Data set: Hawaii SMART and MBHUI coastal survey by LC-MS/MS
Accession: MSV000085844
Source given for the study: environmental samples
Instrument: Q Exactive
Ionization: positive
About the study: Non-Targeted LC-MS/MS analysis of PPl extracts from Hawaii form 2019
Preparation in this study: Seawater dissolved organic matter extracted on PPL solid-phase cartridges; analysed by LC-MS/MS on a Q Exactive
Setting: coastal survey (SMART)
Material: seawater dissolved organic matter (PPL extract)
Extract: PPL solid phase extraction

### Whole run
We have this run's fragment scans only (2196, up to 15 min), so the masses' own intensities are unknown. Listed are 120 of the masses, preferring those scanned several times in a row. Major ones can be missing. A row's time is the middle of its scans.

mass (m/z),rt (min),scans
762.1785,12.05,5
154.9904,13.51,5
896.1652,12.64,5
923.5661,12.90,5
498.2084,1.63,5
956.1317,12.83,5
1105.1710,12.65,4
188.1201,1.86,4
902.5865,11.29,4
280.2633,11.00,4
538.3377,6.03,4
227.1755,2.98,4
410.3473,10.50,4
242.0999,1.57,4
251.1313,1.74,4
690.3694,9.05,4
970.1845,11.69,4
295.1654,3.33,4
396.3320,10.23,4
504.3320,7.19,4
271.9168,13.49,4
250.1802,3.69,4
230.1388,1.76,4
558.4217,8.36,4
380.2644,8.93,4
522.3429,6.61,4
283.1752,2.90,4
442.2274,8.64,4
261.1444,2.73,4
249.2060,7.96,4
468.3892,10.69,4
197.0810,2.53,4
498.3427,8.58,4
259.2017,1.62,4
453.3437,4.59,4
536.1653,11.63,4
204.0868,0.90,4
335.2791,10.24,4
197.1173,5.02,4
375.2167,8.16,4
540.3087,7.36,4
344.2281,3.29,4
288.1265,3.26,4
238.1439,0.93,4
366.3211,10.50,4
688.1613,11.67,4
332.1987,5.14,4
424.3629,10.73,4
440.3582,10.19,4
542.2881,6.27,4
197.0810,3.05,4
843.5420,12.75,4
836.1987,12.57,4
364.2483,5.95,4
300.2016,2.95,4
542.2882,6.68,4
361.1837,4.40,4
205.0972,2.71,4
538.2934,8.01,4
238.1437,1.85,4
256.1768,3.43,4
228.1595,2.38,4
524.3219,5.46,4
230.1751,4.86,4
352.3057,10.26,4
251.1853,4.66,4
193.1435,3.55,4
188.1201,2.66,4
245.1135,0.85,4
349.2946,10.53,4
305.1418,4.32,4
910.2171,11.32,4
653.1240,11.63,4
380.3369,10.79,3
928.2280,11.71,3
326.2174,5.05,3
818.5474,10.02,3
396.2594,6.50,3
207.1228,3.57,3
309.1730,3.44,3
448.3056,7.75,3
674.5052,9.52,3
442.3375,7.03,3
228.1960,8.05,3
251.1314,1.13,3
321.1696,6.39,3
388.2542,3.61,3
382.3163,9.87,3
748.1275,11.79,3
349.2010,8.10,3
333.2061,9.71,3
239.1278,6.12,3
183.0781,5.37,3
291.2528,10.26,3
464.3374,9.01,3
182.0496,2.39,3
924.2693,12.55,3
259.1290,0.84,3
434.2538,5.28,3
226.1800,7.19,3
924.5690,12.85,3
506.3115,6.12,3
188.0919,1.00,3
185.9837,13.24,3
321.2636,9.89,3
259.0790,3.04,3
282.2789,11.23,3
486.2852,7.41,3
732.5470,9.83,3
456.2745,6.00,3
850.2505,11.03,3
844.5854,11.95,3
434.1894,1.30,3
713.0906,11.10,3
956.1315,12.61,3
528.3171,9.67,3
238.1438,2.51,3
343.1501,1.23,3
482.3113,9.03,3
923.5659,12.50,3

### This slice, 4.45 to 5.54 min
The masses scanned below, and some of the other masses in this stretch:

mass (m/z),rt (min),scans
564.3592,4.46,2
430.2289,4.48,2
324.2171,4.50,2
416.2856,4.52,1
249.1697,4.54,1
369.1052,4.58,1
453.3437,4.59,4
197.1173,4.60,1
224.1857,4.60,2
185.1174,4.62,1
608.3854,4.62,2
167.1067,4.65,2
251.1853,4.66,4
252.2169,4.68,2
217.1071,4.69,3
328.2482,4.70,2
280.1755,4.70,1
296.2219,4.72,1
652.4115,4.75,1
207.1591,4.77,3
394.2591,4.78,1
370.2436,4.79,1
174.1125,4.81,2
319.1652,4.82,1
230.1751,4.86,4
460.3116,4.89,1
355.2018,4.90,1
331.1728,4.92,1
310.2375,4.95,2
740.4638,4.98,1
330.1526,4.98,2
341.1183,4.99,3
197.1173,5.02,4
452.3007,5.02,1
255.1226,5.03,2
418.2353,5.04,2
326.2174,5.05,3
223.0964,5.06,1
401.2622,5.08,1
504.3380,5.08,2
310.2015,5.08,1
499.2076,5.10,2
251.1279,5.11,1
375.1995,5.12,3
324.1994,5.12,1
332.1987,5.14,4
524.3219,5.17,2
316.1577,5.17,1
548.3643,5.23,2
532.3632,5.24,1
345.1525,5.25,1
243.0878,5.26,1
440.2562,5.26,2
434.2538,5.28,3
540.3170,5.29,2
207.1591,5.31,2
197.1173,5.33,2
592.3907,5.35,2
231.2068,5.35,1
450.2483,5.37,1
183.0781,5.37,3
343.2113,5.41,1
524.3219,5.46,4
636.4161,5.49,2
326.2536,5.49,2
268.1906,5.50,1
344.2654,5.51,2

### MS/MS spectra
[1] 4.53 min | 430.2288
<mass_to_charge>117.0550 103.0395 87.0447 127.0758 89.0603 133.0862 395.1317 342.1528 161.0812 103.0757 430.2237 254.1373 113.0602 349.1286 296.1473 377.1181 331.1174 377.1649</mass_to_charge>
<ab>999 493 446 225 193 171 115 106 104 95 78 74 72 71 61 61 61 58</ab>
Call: C17H36NO11+; most likely C17H32O11 as [M+NH4]+. No structure assigned. Class: Carboxylic acids and derivatives.
Ranked candidates for C17H32O11 [M+NH4]+: 44% COC(=O)COCCOCCOCCOCCOCCOCCOCC(=O)O; 56% none of these
Peak formulas, by exact mass: 87.0447 = C4H7O2+; 89.0603 = C4H9O2+; 103.0395 = C4H7O3+; 103.0757 = C5H11O2+; 113.0602 = C6H9O2+; 117.0550 = C5H9O3+; 127.0758 = C7H11O2+; 133.0862 = C6H13O3+; 161.0812 = C7H13O4+

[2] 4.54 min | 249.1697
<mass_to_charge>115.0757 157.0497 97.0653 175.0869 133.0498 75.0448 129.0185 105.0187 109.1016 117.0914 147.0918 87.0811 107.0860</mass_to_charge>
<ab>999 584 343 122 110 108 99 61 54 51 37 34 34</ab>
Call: C12H25O5+; most likely C12H24O5 as [M+H]+. No structure assigned.
Peak formulas, by exact mass: 75.0448 = C3H7O2+; 97.0653 = C6H9O+; 105.0187 = C3H5O4+; 109.1016 = C8H13+; 115.0757 = C6H11O2+; 117.0914 = C6H13O2+; 133.0498 = C5H9O4+

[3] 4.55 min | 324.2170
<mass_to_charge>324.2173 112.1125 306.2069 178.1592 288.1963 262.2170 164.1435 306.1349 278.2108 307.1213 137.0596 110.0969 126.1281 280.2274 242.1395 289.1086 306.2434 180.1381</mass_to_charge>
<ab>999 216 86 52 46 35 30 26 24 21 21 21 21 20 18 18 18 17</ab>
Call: The ion is C18H30NO4+.
Peak formulas, by exact mass: 110.0969 = C7H12N+; 112.1125 = C7H14N+; 126.1281 = C8H16N+; 137.0596 = C8H9O2+; 164.1435 = C11H18N+; 178.1592 = C12H20N+; 180.1381 = C11H18NO+; 242.1395 = C12H20NO4+ (loss of C6H10); 262.2170 = C17H28NO+ (loss of CH2O3); 280.2274 = C17H30NO2+ (loss of CO2); 288.1963 = C18H26NO2+ (loss of 2 H2O); 306.2069 = C18H28NO3+ (loss of H2O); 324.2173 = C18H30NO4+ precursor

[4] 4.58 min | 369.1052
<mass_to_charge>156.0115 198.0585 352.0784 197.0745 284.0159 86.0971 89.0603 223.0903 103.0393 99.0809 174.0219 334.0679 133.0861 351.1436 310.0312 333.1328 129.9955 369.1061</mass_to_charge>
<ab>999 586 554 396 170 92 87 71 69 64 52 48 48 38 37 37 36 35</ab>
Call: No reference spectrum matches. Tentative formulas, best first: C15H21N4O3S2+ 0.76. Top candidate: [M+H]+ of C15H20N4O3S2. If C15H21N4O3S2+: fragment formulas: 352.0784 C15H18N3O3S2+, 334.0679 C15H16N3O2S2+, 284.0159 C10H10N3O3S2+, 223.0903 C11H15N2OS+, 198.0585 C9H12NO2S+, 197.0745 C9H13N2OS+, 174.0219 C6H8NO3S+, 156.0115 C6H6NO2S+, 103.0393 C4H7O3+, 99.0809 C6H11O+, 86.0971 C5H12N+. Mass differences fit NH3 to 352.0784.

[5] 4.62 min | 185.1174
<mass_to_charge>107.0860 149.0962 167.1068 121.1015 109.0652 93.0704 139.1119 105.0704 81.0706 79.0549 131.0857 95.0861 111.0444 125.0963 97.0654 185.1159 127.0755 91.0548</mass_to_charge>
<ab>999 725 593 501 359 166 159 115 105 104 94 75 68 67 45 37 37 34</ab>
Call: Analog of Loliolide (CC1(C)CC(O)CC2(C)OC(=O)C=C12); mass difference -12.0000, -C. (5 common, 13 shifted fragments) That gives C10H16O3 ([M+H]+). The scaffold is a hypothesis.
Peak formulas, by exact mass: 79.0549 = C6H7+; 81.0706 = C6H9+; 91.0548 = C7H7+; 93.0704 = C7H9+ (loss of C3H8O3); 95.0861 = C7H11+ (loss of C3H6O3); 97.0654 = C6H9O+ (loss of C4H8O2); 105.0704 = C8H9+; 107.0860 = C8H11+ (loss of C2H6O3); 109.0652 = C7H9O+ (loss of C3H8O2); 111.0444 = C6H7O2+ (loss of C4H10O); 121.1015 = C9H13+ (loss of CH2O2 + H2O); 125.0963 = C8H13O+ (loss of C2H4O2); 131.0857 = C10H11+ (loss of 3 H2O); 139.1119 = C9H15O+ (loss of CH2O2); 149.0962 = C10H13O+ (loss of 2 H2O); 167.1068 = C10H15O2+ (loss of H2O); 185.1159 = C10H17O3+ precursor

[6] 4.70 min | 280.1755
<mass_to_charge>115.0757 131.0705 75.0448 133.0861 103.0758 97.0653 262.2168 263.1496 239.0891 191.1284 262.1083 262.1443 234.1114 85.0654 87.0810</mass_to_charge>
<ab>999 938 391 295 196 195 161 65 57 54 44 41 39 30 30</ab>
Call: C12H26NO6+; most likely C12H22O6 as [M+NH4]+. No structure assigned.
Peak formulas, by exact mass: 75.0448 = C3H7O2+; 97.0653 = C6H9O+; 103.0758 = C5H11O2+; 115.0757 = C6H11O2+; 131.0705 = C6H11O3+; 133.0861 = C6H13O3+; 191.1284 = C9H19O4+ (loss of C3H7NO2); 263.1496 = C12H23O6+ (loss of NH3)

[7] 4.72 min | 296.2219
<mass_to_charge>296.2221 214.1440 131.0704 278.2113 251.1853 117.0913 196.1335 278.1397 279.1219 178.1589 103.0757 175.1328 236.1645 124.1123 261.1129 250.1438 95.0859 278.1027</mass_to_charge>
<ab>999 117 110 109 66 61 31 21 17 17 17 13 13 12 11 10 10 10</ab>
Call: The ion is C17H30NO3+.
Peak formulas, by exact mass: 95.0859 = C7H11+; 103.0757 = C5H11O2+; 117.0913 = C6H13O2+; 124.1123 = C8H14N+; 131.0704 = C6H11O3+; 175.1328 = C9H19O3+; 178.1589 = C12H20N+; 196.1335 = C11H18NO2+; 214.1440 = C11H20NO3+ (loss of C6H10); 236.1645 = C14H22NO2+ (loss of C3H8O); 278.2113 = C17H28NO2+ (loss of H2O); 296.2221 = C17H30NO3+ precursor

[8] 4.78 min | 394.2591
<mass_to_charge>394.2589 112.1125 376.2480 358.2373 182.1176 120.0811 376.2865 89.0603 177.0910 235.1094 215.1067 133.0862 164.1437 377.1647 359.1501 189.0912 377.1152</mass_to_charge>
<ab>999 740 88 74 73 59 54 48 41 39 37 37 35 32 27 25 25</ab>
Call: The ion is C22H36NO5+.
Peak formulas, by exact mass: 112.1125 = C7H14N+; 120.0811 = C8H10N+; 164.1437 = C11H18N+; 177.0910 = C11H13O2+; 182.1176 = C10H16NO2+; 215.1067 = C14H15O2+; 358.2373 = C22H32NO3+ (loss of 2 H2O); 376.2480 = C22H34NO4+ (loss of H2O); 394.2589 = C22H36NO5+ precursor

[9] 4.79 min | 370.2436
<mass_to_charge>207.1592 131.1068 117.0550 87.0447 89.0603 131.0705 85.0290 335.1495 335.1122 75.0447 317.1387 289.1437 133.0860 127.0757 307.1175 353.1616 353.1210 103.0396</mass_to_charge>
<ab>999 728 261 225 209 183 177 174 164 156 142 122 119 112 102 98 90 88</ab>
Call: C16H36NO8+; most likely C16H32O8 as [M+NH4]+. No structure assigned.
Peak formulas, by exact mass: 75.0447 = C3H7O2+; 85.0290 = C4H5O2+; 87.0447 = C4H7O2+; 89.0603 = C4H9O2+; 103.0396 = C4H7O3+; 117.0550 = C5H9O3+; 127.0757 = C7H11O2+; 131.0705 = C6H11O3+; 131.1068 = C7H15O2+; 133.0860 = C6H13O3+; 207.1592 = C10H23O4+

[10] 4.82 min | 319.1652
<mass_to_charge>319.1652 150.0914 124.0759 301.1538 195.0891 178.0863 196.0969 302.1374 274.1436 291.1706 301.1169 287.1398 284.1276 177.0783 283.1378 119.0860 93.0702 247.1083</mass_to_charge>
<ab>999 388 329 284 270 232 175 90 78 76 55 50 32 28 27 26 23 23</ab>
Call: The ion is C17H23N2O4+.
Peak formulas, by exact mass: 93.0702 = C7H9+; 119.0860 = C9H11+; 124.0759 = C7H10NO+; 150.0914 = C9H12NO+; 178.0863 = C10H12NO2+; 195.0891 = C10H13NO3+•; 196.0969 = C10H14NO3+; 247.1083 = C13H15N2O3+ (loss of C4H8O); 274.1436 = C16H20NO3+ (loss of CH3NO); 287.1398 = C16H19N2O3+ (loss of CH4O); 291.1706 = C16H23N2O3+ (loss of CO); 319.1652 = C17H23N2O4+ precursor

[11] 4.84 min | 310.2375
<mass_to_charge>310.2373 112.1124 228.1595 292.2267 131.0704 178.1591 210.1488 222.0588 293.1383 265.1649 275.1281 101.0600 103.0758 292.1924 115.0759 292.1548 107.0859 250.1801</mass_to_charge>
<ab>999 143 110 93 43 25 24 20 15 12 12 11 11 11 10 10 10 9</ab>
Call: The ion is C18H32NO3+.
Peak formulas, by exact mass: 101.0600 = C5H9O2+; 103.0758 = C5H11O2+; 107.0859 = C8H11+; 112.1124 = C7H14N+; 115.0759 = C6H11O2+; 131.0704 = C6H11O3+; 178.1591 = C12H20N+; 210.1488 = C12H20NO2+; 228.1595 = C12H22NO3+ (loss of C6H10); 250.1801 = C15H24NO2+ (loss of C3H8O); 292.2267 = C18H30NO2+ (loss of H2O); 310.2373 = C18H32NO3+ precursor

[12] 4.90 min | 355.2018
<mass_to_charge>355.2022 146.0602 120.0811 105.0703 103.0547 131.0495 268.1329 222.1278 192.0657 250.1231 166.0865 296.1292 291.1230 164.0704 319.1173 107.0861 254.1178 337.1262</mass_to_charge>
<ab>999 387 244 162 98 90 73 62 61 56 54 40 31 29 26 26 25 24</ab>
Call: The ion is C21H27N2O3+.
Peak formulas, by exact mass: 103.0547 = C8H7+; 105.0703 = C8H9+; 107.0861 = C8H11+; 120.0811 = C8H10N+; 131.0495 = C9H7O+; 146.0602 = C9H8NO+; 164.0704 = C9H10NO2+; 166.0865 = C9H12NO2+; 192.0657 = C10H10NO3+; 222.1278 = C16H16N+; 250.1231 = C17H16NO+; 254.1178 = C16H16NO2+; 268.1329 = C17H18NO2+ (loss of C4H9NO); 296.1292 = C18H18NO3+ (loss of C3H9N); 355.2022 = C21H27N2O3+ precursor

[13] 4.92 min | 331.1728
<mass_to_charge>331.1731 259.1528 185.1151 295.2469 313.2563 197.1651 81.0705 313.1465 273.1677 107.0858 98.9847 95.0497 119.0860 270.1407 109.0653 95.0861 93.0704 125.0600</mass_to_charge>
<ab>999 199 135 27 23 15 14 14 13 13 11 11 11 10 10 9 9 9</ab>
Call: C14H28NaO7+; most likely C14H28O7 as [M+Na]+. No structure assigned. This ion alone may not settle the call.
Peak formulas, by exact mass: 81.0705 = C6H9+; 93.0704 = C7H9+; 95.0497 = C6H7O+; 95.0861 = C7H11+; 107.0858 = C8H11+; 109.0653 = C7H9O+; 119.0860 = C9H11+; 125.0600 = C7H9O2+; 185.1151 = C8H18NaO3+; 259.1528 = C11H24NaO5+ (loss of C3H4O2); 273.1677 = C12H26NaO5+ (loss of C2H2O2); 331.1731 = C14H28NaO7+ precursor

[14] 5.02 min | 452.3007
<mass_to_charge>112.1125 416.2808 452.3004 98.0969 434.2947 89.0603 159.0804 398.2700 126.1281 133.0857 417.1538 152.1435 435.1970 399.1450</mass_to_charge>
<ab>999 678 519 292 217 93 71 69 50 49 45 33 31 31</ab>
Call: The ion is C25H42NO6+.
Peak formulas, by exact mass: 98.0969 = C6H12N+; 112.1125 = C7H14N+; 126.1281 = C8H16N+; 159.0804 = C11H11O+; 398.2700 = C25H36NO3+ (loss of 3 H2O); 416.2808 = C25H38NO4+ (loss of 2 H2O); 452.3004 = C25H42NO6+ precursor

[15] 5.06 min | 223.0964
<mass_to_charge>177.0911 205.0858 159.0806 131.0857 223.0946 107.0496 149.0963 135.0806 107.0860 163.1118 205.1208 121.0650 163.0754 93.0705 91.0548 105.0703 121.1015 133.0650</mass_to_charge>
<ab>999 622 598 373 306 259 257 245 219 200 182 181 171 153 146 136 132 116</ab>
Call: The ion is C12H15O4+.
Peak formulas, by exact mass: 91.0548 = C7H7+; 93.0705 = C7H9+; 105.0703 = C8H9+; 107.0496 = C7H7O+; 107.0860 = C8H11+; 121.0650 = C8H9O+; 121.1015 = C9H13+; 131.0857 = C10H11+ (loss of C2H4O4); 133.0650 = C9H9O+ (loss of C3H6O3); 135.0806 = C9H11O+ (loss of C3H4O3); 149.0963 = C10H13O+ (loss of C2H2O3); 159.0806 = C11H11O+ (loss of CH2O2 + H2O); 163.0754 = C10H11O2+ (loss of C2H4O2); 177.0911 = C11H13O2+ (loss of CH2O2); 205.0858 = C12H13O3+ (loss of H2O); 223.0946 = C12H15O4+ precursor

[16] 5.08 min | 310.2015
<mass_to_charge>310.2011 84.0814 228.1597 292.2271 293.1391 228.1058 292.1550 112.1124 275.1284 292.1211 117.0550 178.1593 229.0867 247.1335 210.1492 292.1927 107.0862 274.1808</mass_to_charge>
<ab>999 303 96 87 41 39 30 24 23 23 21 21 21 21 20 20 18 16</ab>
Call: C17H28NO4+; most likely C17H27NO4 as [M+H]+. No structure assigned.
Peak formulas, by exact mass: 84.0814 = C5H10N+; 107.0862 = C8H11+; 112.1124 = C7H14N+; 117.0550 = C5H9O3+; 178.1593 = C12H20N+; 210.1492 = C12H20NO2+; 228.1597 = C12H22NO3+ (loss of C5H6O); 247.1335 = C15H19O3+; 274.1808 = C17H24NO2+ (loss of 2 H2O); 310.2011 = C17H28NO4+ precursor

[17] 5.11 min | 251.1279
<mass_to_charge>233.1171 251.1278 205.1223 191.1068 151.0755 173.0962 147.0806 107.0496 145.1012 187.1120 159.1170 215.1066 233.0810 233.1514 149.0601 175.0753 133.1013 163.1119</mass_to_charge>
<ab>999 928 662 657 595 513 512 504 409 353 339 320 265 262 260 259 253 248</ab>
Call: C14H19O4+; most likely C14H18O4 as [M+H]+. No structure assigned.
Peak formulas, by exact mass: 107.0496 = C7H7O+; 133.1013 = C10H13+; 145.1012 = C11H13+; 147.0806 = C10H11O+; 149.0601 = C9H9O2+; 151.0755 = C9H11O2+; 159.1170 = C12H15+ (loss of C2H4O4); 163.1119 = C11H15O+ (loss of C3H4O3); 173.0962 = C12H13O+ (loss of C2H6O3); 175.0753 = C11H11O2+ (loss of C3H8O2); 187.1120 = C13H15O+ (loss of CH2O2 + H2O); 191.1068 = C12H15O2+ (loss of C2H4O2); 205.1223 = C13H17O2+ (loss of CH2O2); 215.1066 = C14H15O2+ (loss of 2 H2O); 233.1171 = C14H17O3+ (loss of H2O); 251.1278 = C14H19O4+ precursor

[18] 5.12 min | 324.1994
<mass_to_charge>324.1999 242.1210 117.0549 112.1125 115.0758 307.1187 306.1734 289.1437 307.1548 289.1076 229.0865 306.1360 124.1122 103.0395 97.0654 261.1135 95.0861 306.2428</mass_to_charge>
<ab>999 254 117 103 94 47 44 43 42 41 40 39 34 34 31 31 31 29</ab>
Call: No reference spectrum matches. No confident formula. By mass alone: 124.1122 C8H14N+, 117.0549 C5H9O3+, 115.0758 C6H11O2+, 112.1125 C7H14N+, 103.0395 C4H7O3+, 97.0654 C6H9O+, 95.0861 C7H11+.

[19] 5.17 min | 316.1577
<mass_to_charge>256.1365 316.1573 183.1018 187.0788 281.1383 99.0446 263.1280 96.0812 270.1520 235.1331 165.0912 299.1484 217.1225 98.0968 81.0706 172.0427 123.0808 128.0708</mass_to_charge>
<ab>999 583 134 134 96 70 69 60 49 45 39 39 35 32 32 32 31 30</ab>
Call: C15H26NO4S+; most likely C15H25NO4S as [M+H]+. No structure assigned.
Peak formulas, by exact mass: 96.0812 = C6H10N+; 99.0446 = C5H7O2+; 183.1018 = C10H15O3+; 187.0788 = C9H15O2S+; 235.1331 = C14H19O3+; 256.1365 = C13H22NO2S+ (loss of C2H4O2); 270.1520 = C14H24NO2S+ (loss of CH2O2); 316.1573 = C15H26NO4S+ precursor

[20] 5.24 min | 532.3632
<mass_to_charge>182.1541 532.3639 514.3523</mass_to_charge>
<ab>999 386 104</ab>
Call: Ion formula probably C31H50NO6+.
Peak formulas, by exact mass: 182.1541 = C11H20NO+; 514.3523 = C31H48NO5+ (loss of H2O); 532.3639 = C31H50NO6+ precursor

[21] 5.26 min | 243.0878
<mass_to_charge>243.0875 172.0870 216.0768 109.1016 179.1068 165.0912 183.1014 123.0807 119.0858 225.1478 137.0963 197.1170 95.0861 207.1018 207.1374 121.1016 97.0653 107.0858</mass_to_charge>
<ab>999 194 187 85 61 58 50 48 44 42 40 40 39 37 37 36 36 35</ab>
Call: Likely lumichrome, Cc1cc2nc3[nH]c(=O)[nH]c(=O)c3nc2cc1C or a close isomer (C12H10N4O2, [M+H]+).

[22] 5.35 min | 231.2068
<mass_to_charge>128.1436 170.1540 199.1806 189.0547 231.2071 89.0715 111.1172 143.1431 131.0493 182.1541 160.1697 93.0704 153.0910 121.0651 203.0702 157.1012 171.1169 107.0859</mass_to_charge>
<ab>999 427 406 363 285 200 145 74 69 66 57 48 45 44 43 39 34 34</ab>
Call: C12H27N2O2+; most likely C12H26N2O2 as [M+H]+. No structure assigned.
Peak formulas, by exact mass: 89.0715 = C3H9N2O+; 93.0704 = C7H9+; 111.1172 = C8H15+; 121.0651 = C8H9O+; 128.1436 = C8H18N+; 143.1431 = C9H19O+ (loss of C3H8N2O); 160.1697 = C9H22NO+ (loss of C3H5NO); 170.1540 = C10H20NO+ (loss of C2H7NO); 182.1541 = C11H20NO+; 199.1806 = C11H23N2O+ (loss of CH4O); 231.2071 = C12H27N2O2+ precursor

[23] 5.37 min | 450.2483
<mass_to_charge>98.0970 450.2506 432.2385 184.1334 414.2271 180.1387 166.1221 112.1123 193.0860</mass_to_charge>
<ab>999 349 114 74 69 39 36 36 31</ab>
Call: C24H36NO7+; most likely C24H35NO7 as [M+H]+. No structure assigned.
Peak formulas, by exact mass: 98.0970 = C6H12N+; 184.1334 = C10H18NO2+; 414.2271 = C24H32NO5+ (loss of 2 H2O); 432.2385 = C24H34NO6+ (loss of H2O); 450.2506 = C24H36NO7+ precursor

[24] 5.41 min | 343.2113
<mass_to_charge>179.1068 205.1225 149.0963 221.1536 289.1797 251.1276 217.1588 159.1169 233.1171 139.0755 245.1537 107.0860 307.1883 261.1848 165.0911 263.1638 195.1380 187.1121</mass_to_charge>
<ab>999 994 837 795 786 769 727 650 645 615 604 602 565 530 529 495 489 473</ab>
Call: The ion is C18H31O6+.
Peak formulas, by exact mass: 107.0860 = C8H11+; 139.0755 = C8H11O2+; 149.0963 = C10H13O+; 159.1169 = C12H15+; 165.0911 = C10H13O2+; 179.1068 = C11H15O2+; 187.1121 = C13H15O+; 195.1380 = C12H19O2+; 217.1588 = C15H21O+; 221.1536 = C14H21O2+; 245.1537 = C16H21O2+; 261.1848 = C17H25O2+; 263.1638 = C16H23O3+; 289.1797 = C18H25O3+ (loss of 3 H2O)

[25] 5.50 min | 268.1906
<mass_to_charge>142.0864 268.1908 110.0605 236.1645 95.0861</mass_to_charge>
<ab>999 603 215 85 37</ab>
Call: C15H26NO3+; most likely C15H25NO3 as [M+H]+. No structure assigned.
Peak formulas, by exact mass: 110.0605 = C6H8NO+; 142.0864 = C7H12NO2+; 236.1645 = C14H22NO2+ (loss of CH4O); 268.1908 = C15H26NO3+ precursor

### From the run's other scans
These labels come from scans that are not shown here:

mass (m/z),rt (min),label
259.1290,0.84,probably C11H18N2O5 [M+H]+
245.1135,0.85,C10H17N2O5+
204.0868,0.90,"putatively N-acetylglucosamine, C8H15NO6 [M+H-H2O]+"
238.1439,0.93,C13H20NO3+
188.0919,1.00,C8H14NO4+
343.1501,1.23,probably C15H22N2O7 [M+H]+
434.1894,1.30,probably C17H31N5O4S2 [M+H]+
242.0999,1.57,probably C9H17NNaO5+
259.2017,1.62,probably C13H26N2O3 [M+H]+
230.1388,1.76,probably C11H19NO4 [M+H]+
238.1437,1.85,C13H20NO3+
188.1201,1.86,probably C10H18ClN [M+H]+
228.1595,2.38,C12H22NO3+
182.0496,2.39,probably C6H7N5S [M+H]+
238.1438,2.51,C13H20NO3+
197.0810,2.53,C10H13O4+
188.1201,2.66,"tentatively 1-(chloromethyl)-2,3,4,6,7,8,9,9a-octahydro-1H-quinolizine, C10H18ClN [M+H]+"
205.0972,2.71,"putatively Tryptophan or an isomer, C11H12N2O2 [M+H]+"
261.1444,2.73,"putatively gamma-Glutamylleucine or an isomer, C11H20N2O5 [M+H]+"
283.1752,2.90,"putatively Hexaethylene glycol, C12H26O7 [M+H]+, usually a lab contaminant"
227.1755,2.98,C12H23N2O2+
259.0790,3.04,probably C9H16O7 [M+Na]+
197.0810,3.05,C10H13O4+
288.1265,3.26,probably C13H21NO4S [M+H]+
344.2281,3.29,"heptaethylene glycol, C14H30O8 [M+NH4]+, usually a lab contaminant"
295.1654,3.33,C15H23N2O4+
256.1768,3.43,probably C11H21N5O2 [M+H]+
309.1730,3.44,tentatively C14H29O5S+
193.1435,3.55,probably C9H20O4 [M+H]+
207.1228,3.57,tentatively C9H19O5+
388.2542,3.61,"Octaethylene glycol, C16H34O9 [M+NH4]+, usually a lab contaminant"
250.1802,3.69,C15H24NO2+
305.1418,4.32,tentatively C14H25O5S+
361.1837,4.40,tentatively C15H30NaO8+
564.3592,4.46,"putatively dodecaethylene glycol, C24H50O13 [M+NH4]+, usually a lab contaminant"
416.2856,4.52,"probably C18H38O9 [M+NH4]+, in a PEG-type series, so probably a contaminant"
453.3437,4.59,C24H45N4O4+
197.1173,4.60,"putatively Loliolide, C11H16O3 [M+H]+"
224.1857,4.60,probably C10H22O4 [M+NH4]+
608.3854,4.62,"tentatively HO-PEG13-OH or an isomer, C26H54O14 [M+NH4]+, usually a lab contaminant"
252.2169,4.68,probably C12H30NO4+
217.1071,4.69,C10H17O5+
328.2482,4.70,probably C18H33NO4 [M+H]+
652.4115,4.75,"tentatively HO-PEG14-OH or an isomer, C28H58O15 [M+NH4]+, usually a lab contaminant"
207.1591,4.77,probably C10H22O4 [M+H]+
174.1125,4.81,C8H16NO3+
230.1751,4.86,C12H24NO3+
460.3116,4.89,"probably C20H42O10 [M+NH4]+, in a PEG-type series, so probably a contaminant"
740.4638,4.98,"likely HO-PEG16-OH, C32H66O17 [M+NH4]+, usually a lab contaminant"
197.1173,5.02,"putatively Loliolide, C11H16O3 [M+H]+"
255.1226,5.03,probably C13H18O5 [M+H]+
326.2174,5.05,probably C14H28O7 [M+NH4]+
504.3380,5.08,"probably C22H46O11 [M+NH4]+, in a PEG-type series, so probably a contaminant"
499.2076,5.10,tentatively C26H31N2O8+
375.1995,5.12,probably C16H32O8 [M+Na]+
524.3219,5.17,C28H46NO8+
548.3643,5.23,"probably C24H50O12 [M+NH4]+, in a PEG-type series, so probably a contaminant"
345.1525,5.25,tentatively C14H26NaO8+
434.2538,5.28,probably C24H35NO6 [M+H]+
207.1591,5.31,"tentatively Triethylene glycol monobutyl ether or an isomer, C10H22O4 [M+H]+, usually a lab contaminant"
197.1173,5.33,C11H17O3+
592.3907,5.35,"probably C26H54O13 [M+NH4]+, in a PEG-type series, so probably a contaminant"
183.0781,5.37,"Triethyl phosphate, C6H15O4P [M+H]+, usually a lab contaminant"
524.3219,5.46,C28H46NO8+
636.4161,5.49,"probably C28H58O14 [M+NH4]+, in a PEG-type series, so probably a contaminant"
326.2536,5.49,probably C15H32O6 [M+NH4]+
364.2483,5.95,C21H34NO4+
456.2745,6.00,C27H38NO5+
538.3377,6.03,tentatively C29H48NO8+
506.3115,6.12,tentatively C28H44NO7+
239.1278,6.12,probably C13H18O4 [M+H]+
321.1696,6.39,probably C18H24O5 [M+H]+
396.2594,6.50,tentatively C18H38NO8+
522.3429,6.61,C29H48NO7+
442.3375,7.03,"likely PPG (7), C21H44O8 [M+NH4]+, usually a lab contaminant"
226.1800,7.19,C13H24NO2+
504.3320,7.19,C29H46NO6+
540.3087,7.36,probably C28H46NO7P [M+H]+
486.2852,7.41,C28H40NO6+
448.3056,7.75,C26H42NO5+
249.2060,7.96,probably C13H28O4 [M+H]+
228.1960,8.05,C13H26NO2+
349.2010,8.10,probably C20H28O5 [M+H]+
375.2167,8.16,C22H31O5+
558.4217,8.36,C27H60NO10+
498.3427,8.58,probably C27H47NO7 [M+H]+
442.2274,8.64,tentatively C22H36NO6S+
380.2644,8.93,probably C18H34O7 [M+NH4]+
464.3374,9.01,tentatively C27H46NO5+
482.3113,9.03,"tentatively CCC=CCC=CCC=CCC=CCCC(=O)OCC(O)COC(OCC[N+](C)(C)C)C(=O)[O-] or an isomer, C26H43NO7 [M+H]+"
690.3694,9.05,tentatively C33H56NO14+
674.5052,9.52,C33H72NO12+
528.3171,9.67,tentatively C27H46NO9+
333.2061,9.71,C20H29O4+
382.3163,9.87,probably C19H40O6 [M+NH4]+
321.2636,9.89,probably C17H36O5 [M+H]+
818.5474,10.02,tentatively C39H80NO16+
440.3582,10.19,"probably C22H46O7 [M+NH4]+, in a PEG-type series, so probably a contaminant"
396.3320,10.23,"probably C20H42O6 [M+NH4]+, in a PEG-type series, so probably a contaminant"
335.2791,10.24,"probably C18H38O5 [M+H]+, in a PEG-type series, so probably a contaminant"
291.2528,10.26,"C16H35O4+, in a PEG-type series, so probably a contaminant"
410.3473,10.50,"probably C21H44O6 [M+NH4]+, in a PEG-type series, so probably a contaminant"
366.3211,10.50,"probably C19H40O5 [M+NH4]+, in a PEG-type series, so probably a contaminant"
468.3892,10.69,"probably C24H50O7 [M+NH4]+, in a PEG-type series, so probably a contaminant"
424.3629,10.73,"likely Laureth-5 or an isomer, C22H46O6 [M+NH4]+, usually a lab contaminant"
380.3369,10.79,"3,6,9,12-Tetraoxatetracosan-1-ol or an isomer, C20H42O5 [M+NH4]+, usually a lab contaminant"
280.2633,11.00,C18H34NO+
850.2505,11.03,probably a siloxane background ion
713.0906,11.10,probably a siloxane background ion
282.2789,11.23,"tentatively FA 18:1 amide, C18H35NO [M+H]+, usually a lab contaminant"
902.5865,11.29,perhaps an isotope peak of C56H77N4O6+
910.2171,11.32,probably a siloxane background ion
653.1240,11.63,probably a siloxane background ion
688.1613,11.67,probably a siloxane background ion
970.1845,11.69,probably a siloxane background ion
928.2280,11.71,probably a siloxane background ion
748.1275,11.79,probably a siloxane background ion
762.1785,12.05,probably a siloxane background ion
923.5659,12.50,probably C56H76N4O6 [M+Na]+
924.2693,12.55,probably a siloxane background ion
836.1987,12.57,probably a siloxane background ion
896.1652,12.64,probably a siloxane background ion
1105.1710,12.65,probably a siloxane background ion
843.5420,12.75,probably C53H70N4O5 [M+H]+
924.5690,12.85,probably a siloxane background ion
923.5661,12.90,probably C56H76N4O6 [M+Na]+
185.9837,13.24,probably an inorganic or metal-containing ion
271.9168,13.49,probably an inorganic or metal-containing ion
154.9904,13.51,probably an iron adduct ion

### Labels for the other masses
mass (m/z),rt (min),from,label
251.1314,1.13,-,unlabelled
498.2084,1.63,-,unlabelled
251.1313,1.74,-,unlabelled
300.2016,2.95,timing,"probably [M+NH4]+ of the molecule that gives 283.1752 (putatively Hexaethylene glycol), usually a lab contaminant"
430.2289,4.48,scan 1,probably C17H32O11 [M+NH4]+
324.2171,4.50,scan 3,C18H30NO4+
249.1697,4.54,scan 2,probably C12H24O5 [M+H]+
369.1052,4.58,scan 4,unlabelled
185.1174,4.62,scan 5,probably C10H16O3 [M+H]+
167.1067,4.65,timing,probably [M+H-H2O]+ of the molecule that gives 185.1174 (C10H16O3)
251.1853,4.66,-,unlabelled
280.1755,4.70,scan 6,probably C12H22O6 [M+NH4]+
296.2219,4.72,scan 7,C17H30NO3+
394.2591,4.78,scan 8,C22H36NO5+
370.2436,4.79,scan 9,probably C16H32O8 [M+NH4]+
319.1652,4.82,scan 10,C17H23N2O4+
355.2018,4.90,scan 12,C21H27N2O3+
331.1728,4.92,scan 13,probably C14H28O7 [M+Na]+
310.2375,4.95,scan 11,C18H32NO3+
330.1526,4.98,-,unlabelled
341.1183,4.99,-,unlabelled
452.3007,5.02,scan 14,C25H42NO6+
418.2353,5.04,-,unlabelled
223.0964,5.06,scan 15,C12H15O4+
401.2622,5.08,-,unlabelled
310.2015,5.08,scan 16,probably C17H27NO4 [M+H]+
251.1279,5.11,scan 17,probably C14H18O4 [M+H]+
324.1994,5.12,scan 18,unlabelled
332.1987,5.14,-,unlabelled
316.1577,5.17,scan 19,probably C15H25NO4S [M+H]+
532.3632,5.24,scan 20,tentatively C31H50NO6+
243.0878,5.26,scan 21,"likely lumichrome or an isomer, C12H10N4O2 [M+H]+"
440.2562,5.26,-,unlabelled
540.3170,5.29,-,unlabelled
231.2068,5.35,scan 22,probably C12H26N2O2 [M+H]+
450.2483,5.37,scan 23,probably C24H35NO7 [M+H]+
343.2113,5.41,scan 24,C18H31O6+
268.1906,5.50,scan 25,probably C15H25NO3 [M+H]+
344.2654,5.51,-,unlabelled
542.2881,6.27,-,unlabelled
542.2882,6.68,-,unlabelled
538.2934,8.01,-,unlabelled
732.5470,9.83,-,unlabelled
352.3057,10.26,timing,"probably [M+NH4]+ of the molecule that gives 335.2791 (C18H38O5), in a PEG-type series, so probably a contaminant"
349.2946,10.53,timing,"probably [M+H]+ of the molecule that gives 366.3211 (C19H40O5), in a PEG-type series, so probably a contaminant"
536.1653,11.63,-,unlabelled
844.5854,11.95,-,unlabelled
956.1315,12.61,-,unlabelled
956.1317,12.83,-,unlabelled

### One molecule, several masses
- At 2.90 min, 2 masses probably come from one molecule, putatively Hexaethylene glycol (C12H26O7), usually a lab contaminant: 283.1752 [M+H]+ and 300.2016 [M+NH4]+.
- At 4.62 min, 2 masses probably come from one molecule, C10H16O3: 185.1174 [M+H]+ and 167.1067 [M+H-H2O]+.
- At 10.24 min, 2 masses probably come from one molecule, C18H38O5, in a PEG-type series, so probably a contaminant: 335.2791 [M+H]+ and 352.3057 [M+NH4]+.
- At 10.50 min, 2 masses probably come from one molecule, C19H40O5, in a PEG-type series, so probably a contaminant: 366.3211 [M+NH4]+ and 349.2946 [M+H]+.